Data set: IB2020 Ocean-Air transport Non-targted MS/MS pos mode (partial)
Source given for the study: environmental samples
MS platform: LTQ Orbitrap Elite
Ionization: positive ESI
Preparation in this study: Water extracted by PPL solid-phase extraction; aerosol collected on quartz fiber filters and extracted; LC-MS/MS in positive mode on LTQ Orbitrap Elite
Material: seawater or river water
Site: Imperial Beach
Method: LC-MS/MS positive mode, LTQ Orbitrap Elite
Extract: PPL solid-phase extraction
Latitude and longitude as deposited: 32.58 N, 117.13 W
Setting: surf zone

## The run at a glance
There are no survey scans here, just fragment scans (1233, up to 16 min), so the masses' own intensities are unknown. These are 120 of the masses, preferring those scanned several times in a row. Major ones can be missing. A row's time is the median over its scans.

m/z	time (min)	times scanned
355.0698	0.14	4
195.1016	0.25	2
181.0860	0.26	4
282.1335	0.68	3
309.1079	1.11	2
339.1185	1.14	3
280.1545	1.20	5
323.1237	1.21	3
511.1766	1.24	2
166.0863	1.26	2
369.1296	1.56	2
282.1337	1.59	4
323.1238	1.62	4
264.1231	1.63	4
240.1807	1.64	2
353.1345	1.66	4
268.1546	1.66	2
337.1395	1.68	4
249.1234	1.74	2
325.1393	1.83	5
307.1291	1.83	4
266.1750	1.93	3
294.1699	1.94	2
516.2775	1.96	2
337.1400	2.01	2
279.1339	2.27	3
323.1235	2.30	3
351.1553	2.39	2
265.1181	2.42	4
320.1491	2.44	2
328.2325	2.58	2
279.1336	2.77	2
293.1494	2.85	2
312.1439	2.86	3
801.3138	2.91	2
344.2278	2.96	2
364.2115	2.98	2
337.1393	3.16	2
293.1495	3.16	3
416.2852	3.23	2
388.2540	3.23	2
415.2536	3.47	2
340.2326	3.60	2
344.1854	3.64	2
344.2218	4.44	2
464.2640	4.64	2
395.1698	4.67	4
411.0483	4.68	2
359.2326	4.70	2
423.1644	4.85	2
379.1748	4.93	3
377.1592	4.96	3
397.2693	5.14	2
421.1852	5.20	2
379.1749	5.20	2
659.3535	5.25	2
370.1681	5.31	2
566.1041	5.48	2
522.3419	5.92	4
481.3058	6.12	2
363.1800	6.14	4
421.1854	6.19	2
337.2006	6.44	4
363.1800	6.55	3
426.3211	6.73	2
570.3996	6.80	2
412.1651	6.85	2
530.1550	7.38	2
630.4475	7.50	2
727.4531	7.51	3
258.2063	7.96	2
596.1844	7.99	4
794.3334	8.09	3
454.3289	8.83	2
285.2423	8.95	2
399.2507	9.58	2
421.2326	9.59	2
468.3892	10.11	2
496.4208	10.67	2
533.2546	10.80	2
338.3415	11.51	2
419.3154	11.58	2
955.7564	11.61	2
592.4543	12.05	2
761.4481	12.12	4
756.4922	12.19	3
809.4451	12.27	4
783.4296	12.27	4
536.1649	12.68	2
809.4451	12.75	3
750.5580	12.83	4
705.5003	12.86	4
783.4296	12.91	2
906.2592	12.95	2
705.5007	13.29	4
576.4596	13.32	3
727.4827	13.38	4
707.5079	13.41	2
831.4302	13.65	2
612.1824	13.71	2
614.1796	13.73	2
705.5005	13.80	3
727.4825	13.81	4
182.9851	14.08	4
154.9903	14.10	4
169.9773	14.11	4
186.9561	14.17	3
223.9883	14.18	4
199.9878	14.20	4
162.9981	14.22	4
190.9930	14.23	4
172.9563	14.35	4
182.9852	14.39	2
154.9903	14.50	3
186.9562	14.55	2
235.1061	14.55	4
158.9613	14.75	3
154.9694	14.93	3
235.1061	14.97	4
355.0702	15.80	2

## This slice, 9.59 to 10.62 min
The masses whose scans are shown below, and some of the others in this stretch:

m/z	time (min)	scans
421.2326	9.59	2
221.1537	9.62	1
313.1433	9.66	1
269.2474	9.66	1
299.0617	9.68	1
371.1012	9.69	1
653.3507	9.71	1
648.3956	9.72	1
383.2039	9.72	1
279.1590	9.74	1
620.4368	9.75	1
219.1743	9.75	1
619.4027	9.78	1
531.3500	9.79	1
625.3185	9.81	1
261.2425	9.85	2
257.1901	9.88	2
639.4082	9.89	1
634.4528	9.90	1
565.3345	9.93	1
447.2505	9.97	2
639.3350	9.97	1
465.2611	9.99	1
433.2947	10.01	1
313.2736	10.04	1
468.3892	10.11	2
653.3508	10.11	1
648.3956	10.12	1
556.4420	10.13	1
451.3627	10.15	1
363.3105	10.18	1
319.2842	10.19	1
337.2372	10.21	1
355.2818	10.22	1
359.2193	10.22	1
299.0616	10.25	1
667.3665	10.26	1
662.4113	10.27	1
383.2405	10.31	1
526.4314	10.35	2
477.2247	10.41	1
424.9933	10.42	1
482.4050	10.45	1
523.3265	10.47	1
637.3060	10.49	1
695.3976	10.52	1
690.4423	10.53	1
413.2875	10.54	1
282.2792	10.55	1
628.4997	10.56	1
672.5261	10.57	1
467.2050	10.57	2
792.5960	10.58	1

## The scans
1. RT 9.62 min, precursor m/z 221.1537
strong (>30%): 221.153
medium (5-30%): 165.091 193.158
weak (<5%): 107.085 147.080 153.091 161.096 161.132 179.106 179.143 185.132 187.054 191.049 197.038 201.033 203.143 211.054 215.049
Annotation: C14H21O2+; most likely C14H20O2 as [M+H]+. No structure assigned.
Peaks:
- 221.153 C14H21O2+ (precursor)
- 203.143 C14H19O+
- 193.158 C13H21O+
- 185.132 C14H17+
- 179.143 C12H19O+
- 179.106 C11H15O2+
- 165.091 C10H13O2+
- 161.132 C12H17+
- 161.096 C11H13O+
- 153.091 C9H13O2+
- 147.080 C10H11O+
- 107.085 C8H11+

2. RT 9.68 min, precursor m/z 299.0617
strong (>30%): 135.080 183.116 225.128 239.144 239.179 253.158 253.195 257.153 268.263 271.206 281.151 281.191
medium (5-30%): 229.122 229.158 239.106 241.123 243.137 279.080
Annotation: Fragments with one fitting formula: 135.080 C9H11O+. Formula: undetermined. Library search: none.

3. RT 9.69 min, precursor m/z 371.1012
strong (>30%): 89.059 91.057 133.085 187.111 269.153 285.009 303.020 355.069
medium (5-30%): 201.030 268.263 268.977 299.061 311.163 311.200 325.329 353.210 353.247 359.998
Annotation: Fragments with one fitting formula: 133.085 C6H13O3+, 89.059 C4H9O2+. Often a marker: 133.085 (polyethylene glycol unit), 89.059 (polyethylene glycol unit); isomers are possible. Formula: undetermined. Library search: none.

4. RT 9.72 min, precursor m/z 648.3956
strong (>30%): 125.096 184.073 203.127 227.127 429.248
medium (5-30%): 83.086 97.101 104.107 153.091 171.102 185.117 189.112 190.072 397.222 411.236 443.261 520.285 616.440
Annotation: Fragments with one fitting formula: 125.096 C8H13O+, 104.107 C5H14NO+, 97.101 C7H13+, 83.086 C6H11+. Formula: undetermined. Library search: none.

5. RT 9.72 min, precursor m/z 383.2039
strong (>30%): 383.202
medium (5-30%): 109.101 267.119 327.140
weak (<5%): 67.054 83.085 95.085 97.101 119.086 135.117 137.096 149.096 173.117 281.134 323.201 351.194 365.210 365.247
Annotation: [M+Na]+ of C18H32O7; best candidate, uncertain: Tributyl citrate, CCCCOC(=O)CC(O)(CC(=O)OCCCC)C(=O)OCCCC. Likely class: Carboxylic acids and derivatives.
Candidates for C18H32O7 [M+Na]+, with the chance of each:
- Tributyl citrate, CCCCOC(=O)CC(O)(CC(=O)OCCCC)C(=O)OCCCC (0.61)
- tris(2-methylpropyl) 2-hydroxypropane-1,2,3-tricarboxylate, CC(C)COC(=O)CC(O)(CC(=O)OCC(C)C)C(=O)OCC(C)C (0.03)
- none of these (0.36)
Peaks:
- 383.202 C18H32NaO7+ (precursor)
- 327.140 C14H24NaO7+
- 267.119 C12H20NaO5+
- 173.117 C9H17O3+
- 149.096 C10H13O+
- 137.096 C9H13O+
- 135.117 C10H15+
- 119.086 C9H11+
- 109.101 C8H13+
- 97.101 C7H13+
- 95.085 C7H11+
- 83.085 C6H11+
- 67.054 C5H7+

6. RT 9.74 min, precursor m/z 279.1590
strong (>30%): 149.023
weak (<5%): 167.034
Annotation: [M+H]+ of C16H22O4; a weak lead is Dibutyl phthalate, CCCCOC(=O)c1ccccc1C(=O)OCCCC or something close to it. Likely class: Benzene and substituted derivatives.
Peaks:
- 149.023 C8H5O3+

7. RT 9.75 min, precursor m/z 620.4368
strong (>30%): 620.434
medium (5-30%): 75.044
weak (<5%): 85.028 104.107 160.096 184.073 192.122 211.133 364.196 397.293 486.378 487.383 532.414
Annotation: The ion is C32H62NO10+. A better scan would help confirm this.
Peaks:
- 620.434 C32H62NO10+ (precursor)
- 486.378 C27H52NO6+
- 397.293 C23H41O5+
- 364.196 C16H30NO8+
- 211.133 C12H19O3+
- 192.122 C8H18NO4+
- 160.096 C7H14NO3+
- 85.028 C4H5O2+
- 75.044 C3H7O2+

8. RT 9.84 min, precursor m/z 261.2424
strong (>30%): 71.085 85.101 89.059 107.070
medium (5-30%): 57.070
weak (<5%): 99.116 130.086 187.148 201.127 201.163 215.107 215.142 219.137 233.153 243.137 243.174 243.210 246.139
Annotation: Likely 2-(2-undecoxyethoxy)ethanol, CCCCCCCCCCCOCCOCCO or a close isomer (C15H32O3, [M+H]+). Likely class: Organooxygen compounds.
Peaks:
- 107.070 C4H11O3+
- 85.101 C6H13+
- 71.085 C5H11+
- 57.070 C4H9+

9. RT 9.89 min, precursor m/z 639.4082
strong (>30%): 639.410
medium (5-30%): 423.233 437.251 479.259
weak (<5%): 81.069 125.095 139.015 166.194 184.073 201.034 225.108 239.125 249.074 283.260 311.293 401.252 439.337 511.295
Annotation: Fragments with one fitting formula: 125.095 C8H13O+, 81.069 C6H9+. Formula: undetermined. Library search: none.

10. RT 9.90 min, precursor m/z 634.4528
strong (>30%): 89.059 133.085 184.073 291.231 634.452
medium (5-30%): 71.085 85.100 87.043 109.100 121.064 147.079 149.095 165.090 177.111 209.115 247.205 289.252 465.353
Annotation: Fragments with one fitting formula: 165.090 C10H13O2+, 133.085 C6H13O3+, 121.064 C8H9O+, 89.059 C4H9O2+, 87.043 C4H7O2+, 85.100 C6H13+, 71.085 C5H11+. Often a marker: 133.085 (polyethylene glycol unit), 89.059 (polyethylene glycol unit); isomers are possible. Formula: undetermined. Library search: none.

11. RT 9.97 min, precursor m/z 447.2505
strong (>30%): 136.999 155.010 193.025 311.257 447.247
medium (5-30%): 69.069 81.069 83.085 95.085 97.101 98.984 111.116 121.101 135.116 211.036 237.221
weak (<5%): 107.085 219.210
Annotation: Best ion formula, uncertain: C22H40O7P+. Likely class: Glycerophospholipids.
Peaks:
- 447.247 C22H40O7P+ (precursor)
- 311.257 C19H35O3+
- 237.221 C16H29O+
- 219.210 C16H27+
- 211.036 C6H12O6P+
- 193.025 C6H10O5P+
- 155.010 C3H8O5P+
- 136.999 C3H6O4P+
- 135.116 C10H15+
- 121.101 C9H13+
- 111.116 C8H15+
- 107.085 C8H11+
- 98.984 H4O4P+
- 97.101 C7H13+
- 95.085 C7H11+
- 83.085 C6H11+
- 81.069 C6H9+
- 69.069 C5H9+

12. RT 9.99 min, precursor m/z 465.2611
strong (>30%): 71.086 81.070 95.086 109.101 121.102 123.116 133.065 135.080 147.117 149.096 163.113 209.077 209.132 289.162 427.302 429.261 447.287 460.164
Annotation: Best ion formula, uncertain: C22H42O8P+. This ion alone may not settle the call.
Peaks:
- 209.132 C16H17+
- 149.096 C10H13O+
- 147.117 C11H15+
- 135.080 C9H11O+
- 133.065 C9H9O+
- 123.116 C9H15+
- 121.102 C9H13+
- 109.101 C8H13+
- 95.086 C7H11+
- 81.070 C6H9+
- 71.086 C5H11+

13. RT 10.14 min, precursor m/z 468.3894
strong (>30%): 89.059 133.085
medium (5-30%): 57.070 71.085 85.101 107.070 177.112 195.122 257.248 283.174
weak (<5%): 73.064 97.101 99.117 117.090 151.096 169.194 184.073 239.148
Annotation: C24H54NO7+; most likely C24H50O7 as [M+NH4]+. No structure assigned. Likely class: Organooxygen compounds.
Candidates for C24H50O7 [M+NH4]+, with the chance of each:
- Hexaethylene glycol monododecyl ether, CCCCCCCCCCCCOCCOCCOCCOCCOCCOCCO (0.38)
- CCCCCCCCCCC(C)OCCOCCOCCOCCOCCOCCO (in silico) (0.05)
- none of these (0.57)
Peaks:
- 283.174 C12H27O7+
- 239.148 C10H23O6+
- 195.122 C8H19O5+
- 117.090 C6H13O2+
- 107.070 C4H11O3+
- 97.101 C7H13+
- 85.101 C6H13+
- 71.085 C5H11+
- 57.070 C4H9+

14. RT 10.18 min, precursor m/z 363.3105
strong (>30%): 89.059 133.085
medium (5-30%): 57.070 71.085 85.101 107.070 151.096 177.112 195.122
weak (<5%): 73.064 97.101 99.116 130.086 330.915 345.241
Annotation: [M+H]+ of C20H42O5; a weak lead is 3,6,9,12-Tetraoxatetracosan-1-ol, CCCCCCCCCCCCOCCOCCOCCOCCO or something close to it. Likely class: Organooxygen compounds.
Peaks:
- 195.122 C8H19O5+
- 151.096 C6H15O4+
- 107.070 C4H11O3+
- 85.101 C6H13+
- 71.085 C5H11+
- 57.070 C4H9+

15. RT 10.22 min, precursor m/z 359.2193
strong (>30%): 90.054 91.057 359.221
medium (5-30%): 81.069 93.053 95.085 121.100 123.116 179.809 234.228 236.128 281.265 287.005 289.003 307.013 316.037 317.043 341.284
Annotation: Fragments with one fitting formula: 95.085 C7H11+, 90.054 C3H8NO2+. Formula: undetermined. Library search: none.

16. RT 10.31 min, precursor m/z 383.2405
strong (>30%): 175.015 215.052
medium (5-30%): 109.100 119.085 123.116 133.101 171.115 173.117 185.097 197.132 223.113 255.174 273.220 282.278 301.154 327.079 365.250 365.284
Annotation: Fragments with one fitting formula: 173.117 C9H17O3+, 133.101 C10H13+, 119.085 C9H11+. Formula: undetermined. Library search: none.

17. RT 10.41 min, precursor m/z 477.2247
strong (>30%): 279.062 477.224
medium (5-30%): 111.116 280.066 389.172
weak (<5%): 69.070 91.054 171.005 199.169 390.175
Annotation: [M+Na]+ of C27H34O6; a weak lead is CC(C)C(=O)OCC(C)(C)C(OC(=O)c1ccccc1C(=O)OCc1ccccc1)C(C)C or something close to it. Likely class: Benzene and substituted derivatives.
Peaks:
- 477.224 C27H34NaO6+ (precursor)
- 389.172 C23H26NaO4+
- 279.062 C15H12NaO4+
- 111.116 C8H15+
- 69.070 C5H9+

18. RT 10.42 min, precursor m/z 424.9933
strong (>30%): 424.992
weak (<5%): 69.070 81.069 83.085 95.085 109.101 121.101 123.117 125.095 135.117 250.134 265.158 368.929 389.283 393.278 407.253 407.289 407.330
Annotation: Neutral losses: C4H8 to 368.929. Fragments with one fitting formula: 135.117 C10H15+, 125.095 C8H13O+, 121.101 C9H13+, 109.101 C8H13+, 95.085 C7H11+, 83.085 C6H11+, 81.069 C6H9+, 69.070 C5H9+. Formula: undetermined. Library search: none.

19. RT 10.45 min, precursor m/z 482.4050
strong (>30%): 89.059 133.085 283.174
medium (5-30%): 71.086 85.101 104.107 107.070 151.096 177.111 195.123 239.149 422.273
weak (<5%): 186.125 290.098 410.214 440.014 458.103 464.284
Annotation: C25H56NO7+; most likely C25H52O7 as [M+NH4]+. No structure assigned. Likely class: Organooxygen compounds.
Candidates for C25H52O7 [M+NH4]+, with the chance of each:
- CCCCCCCCCCCCCOCCOCCOCCOCCOCCOCCO (0.27)
- CCCCCCCCCCCC(C)OCCOCCOCCOCCOCCOCCO (in silico) (0.08)
- none of these (0.65)
Peaks:
- 283.174 C12H27O7+
- 239.149 C10H23O6+
- 151.096 C6H15O4+
- 107.070 C4H11O3+
- 85.101 C6H13+
- 71.086 C5H11+

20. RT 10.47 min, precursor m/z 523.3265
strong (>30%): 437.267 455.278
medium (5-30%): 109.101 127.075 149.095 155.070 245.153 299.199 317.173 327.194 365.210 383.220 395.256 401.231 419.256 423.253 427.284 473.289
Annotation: C29H47O8+; most likely C29H46O8 as [M+H]+. No structure assigned.
Peaks:
- 473.289 C28H41O6+
- 455.278 C28H39O5+
- 437.267 C28H37O4+
- 423.253 C27H35O4+
- 419.256 C28H35O3+
- 395.256 C26H35O3+
- 317.173 C19H25O4+
- 299.199 C20H27O2+
- 245.153 C16H21O2+
- 155.070 C8H11O3+
- 149.095 C10H13O+
- 127.075 C7H11O2+
- 109.101 C8H13+

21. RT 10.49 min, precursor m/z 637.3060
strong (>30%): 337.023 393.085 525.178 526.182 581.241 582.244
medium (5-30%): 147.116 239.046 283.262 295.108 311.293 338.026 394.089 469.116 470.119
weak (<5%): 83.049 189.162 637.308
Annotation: Best ion formula, uncertain: C33H51O8P2+.
Candidates for C33H50O8P2 [M+H]+, with the chance of each:
- CC(C)(C)c1ccc(OP2(=O)OCC3(CO2)COP(=O)(Oc2ccc(C(C)(C)C)cc2C(C)(C)C)OC3)c(C(C)(C)C)c1 (0.47)
- none of these (0.53)
Peaks:
- 637.308 C33H51O8P2+ (precursor)
- 581.241 C29H43O8P2+
- 525.178 C25H35O8P2+
- 469.116 C21H27O8P2+
- 393.085 C15H23O8P2+
- 337.023 C11H15O8P2+
- 311.293 C20H39O2+
- 295.108 C15H20O4P+
- 283.262 C18H35O2+
- 239.046 C11H12O4P+
- 147.116 C11H15+

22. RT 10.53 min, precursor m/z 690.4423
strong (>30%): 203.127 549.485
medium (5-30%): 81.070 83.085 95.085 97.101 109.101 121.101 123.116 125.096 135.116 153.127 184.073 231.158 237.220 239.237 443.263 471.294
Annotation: C35H64NO12+; most likely C35H60O12 as [M+NH4]+. No structure assigned. Likely class: Glycerolipids.
Peaks:
- 471.294 C25H43O8+
- 443.263 C23H39O8+
- 239.237 C16H31O+
- 237.220 C16H29O+
- 231.158 C12H23O4+
- 203.127 C10H19O4+
- 153.127 C10H17O+
- 135.116 C10H15+
- 125.096 C8H13O+
- 123.116 C9H15+
- 121.101 C9H13+
- 109.101 C8H13+
- 97.101 C7H13+
- 95.085 C7H11+
- 83.085 C6H11+
- 81.070 C6H9+

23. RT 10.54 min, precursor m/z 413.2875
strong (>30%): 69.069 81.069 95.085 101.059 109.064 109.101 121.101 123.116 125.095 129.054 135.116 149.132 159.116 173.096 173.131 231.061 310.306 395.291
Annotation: Fragments with one fitting formula: 173.131 C13H17+, 159.116 C12H15+, 149.132 C11H17+, 135.116 C10H15+, 129.054 C6H9O3+, 125.095 C8H13O+, 123.116 C9H15+, 121.101 C9H13+, 109.101 C8H13+, 101.059 C5H9O2+, 95.085 C7H11+, 81.069 C6H9+, 69.069 C5H9+. Formula: undetermined. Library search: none.

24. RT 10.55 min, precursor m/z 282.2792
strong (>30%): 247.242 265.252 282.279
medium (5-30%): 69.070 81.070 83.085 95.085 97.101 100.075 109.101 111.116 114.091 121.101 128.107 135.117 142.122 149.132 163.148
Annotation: Tentatively the lipid FA 18:1 amide (C18H35NO, [M+H]+).
Peaks:
- 282.279 C18H36NO+ (precursor)
- 265.252 C18H33O+
- 247.242 C18H31+
- 149.132 C11H17+
- 142.122 C8H16NO+
- 135.117 C10H15+
- 128.107 C7H14NO+
- 121.101 C9H13+
- 114.091 C6H12NO+
- 111.116 C8H15+
- 109.101 C8H13+
- 100.075 C5H10NO+
- 97.101 C7H13+
- 95.085 C7H11+
- 83.085 C6H11+
- 81.070 C6H9+
- 69.070 C5H9+

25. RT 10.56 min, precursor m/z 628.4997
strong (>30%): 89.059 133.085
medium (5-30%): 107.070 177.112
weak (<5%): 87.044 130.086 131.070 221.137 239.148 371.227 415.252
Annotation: [M+NH4]+ of C32H66O10; a weak lead is CCCCCCCCCCCCCCOCCOCCOCCOCCOCCOCCOCCOCCOCCO or something close to it. Likely class: Organooxygen compounds.
Peaks:
- 177.112 C8H17O4+
- 133.085 C6H13O3+
- 107.070 C4H11O3+
- 89.059 C4H9O2+
- 87.044 C4H7O2+

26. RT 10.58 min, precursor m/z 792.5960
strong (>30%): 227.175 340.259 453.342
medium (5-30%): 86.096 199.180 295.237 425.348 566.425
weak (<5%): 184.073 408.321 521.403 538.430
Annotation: Best ion formula, uncertain: C42H78N7O7+.
Candidates for C42H77N7O7 [M+H]+, with the chance of each:
- CC(C)CC1NC(=O)C(CC(C)C)NC(=O)C(CC(C)C)NC(=O)C(CC(C)C)NC(=O)C(CC(C)C)NC(=O)C(CC(C)C)NC(=O)C(CC(C)C)NC1=O (in silico) (0.14)
- none of these (0.86)
Peaks:
- 566.425 C30H56N5O5+
- 453.342 C24H45N4O4+
- 425.348 C23H45N4O3+
- 340.259 C18H34N3O3+
- 295.237 C17H31N2O2+
- 227.175 C12H23N2O2+
- 199.180 C11H23N2O+
- 86.096 C5H12N+

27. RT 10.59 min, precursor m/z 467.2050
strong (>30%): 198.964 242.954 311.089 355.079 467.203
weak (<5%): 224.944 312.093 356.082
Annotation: Candidate ion formulas, none certain: C19H35N2O9S+ 0.22. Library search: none.

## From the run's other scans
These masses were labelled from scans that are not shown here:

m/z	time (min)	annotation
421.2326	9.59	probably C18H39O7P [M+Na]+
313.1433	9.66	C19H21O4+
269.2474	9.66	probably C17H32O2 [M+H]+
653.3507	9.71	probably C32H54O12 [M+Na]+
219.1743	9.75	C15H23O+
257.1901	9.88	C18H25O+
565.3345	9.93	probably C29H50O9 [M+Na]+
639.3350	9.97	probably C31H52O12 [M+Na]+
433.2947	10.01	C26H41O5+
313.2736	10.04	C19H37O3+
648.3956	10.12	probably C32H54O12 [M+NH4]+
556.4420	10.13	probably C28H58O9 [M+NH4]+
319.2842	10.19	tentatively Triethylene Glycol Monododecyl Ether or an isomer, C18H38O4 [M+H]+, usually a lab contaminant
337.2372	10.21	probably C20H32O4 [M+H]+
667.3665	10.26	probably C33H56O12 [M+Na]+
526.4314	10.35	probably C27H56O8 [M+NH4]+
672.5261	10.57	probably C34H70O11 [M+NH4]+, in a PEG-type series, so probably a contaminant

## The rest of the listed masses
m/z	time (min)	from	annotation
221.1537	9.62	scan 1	probably C14H20O2 [M+H]+
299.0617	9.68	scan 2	unknown
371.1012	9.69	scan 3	unknown
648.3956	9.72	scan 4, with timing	probably [M+NH4]+ of the molecule that gives 653.3507 (C32H54O12)
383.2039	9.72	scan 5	tentatively Tributyl citrate, C18H32O7 [M+Na]+, usually a lab contaminant
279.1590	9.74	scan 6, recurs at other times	tentatively Dibutyl phthalate or an isomer, C16H22O4 [M+H]+, usually a lab contaminant (perhaps background, or a peak's tail)
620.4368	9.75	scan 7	probably C32H62NO10+
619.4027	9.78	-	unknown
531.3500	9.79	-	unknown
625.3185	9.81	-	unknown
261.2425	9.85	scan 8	likely 2-(2-undecoxyethoxy)ethanol or an isomer, C15H32O3 [M+H]+, usually a lab contaminant
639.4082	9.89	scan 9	unknown
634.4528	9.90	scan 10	unknown
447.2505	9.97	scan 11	tentatively C22H40O7P+
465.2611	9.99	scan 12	tentatively C22H42O8P+
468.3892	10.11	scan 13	probably C24H50O7 [M+NH4]+
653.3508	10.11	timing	probably [M+Na]+ of the molecule that gives 648.3956 (C32H54O12)
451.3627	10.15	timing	probably [M+H]+ of the molecule that gives 468.3892 (C24H50O7)
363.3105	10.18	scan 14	tentatively 3,6,9,12-Tetraoxatetracosan-1-ol or an isomer, C20H42O5 [M+H]+, usually a lab contaminant
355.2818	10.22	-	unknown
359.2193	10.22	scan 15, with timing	probably [M+Na]+ of the molecule that gives 337.2372 (C20H32O4)
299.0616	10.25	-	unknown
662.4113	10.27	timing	probably [M+NH4]+ of the molecule that gives 667.3665 (C33H56O12)
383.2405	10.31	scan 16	unknown
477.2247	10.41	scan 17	tentatively CC(C)C(=O)OCC(C)(C)C(OC(=O)c1ccccc1C(=O)OCc1ccccc1)C(C)C or an isomer, C27H34O6 [M+Na]+, usually a lab contaminant
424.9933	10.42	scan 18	unknown
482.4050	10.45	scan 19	probably C25H52O7 [M+NH4]+
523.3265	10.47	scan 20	probably C29H46O8 [M+H]+
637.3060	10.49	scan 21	tentatively C33H51O8P2+
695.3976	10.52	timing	probably [M+Na]+ of the molecule that gives 690.4423 (C35H60O12)
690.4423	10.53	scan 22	probably C35H60O12 [M+NH4]+
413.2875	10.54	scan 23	unknown
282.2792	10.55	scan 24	tentatively FA 18:1 amide, C18H35NO [M+H]+, usually a lab contaminant
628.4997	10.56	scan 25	tentatively CCCCCCCCCCCCCCOCCOCCOCCOCCOCCOCCOCCOCCOCCO or an isomer, C32H66O10 [M+NH4]+, usually a lab contaminant
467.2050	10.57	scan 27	unknown
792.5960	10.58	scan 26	tentatively C42H78N7O7+

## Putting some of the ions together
- At 9.71 min, 2 masses probably come from one molecule, C32H54O12: 653.3507 [M+Na]+ and 648.3956 [M+NH4]+.
- At 10.11 min, 2 masses probably come from one molecule, C24H50O7: 468.3892 [M+NH4]+ and 451.3627 [M+H]+.
- At 10.12 min, 2 masses probably come from one molecule, C32H54O12: 648.3956 [M+NH4]+ and 653.3508 [M+Na]+.
- At 10.21 min, 2 masses probably come from one molecule, C20H32O4: 337.2372 [M+H]+ and 359.2193 [M+Na]+.
- At 10.26 min, 2 masses probably come from one molecule, C33H56O12: 667.3665 [M+Na]+ and 662.4113 [M+NH4]+.
- At 10.53 min, 2 masses probably come from one molecule, C35H60O12: 690.4423 [M+NH4]+ and 695.3976 [M+Na]+.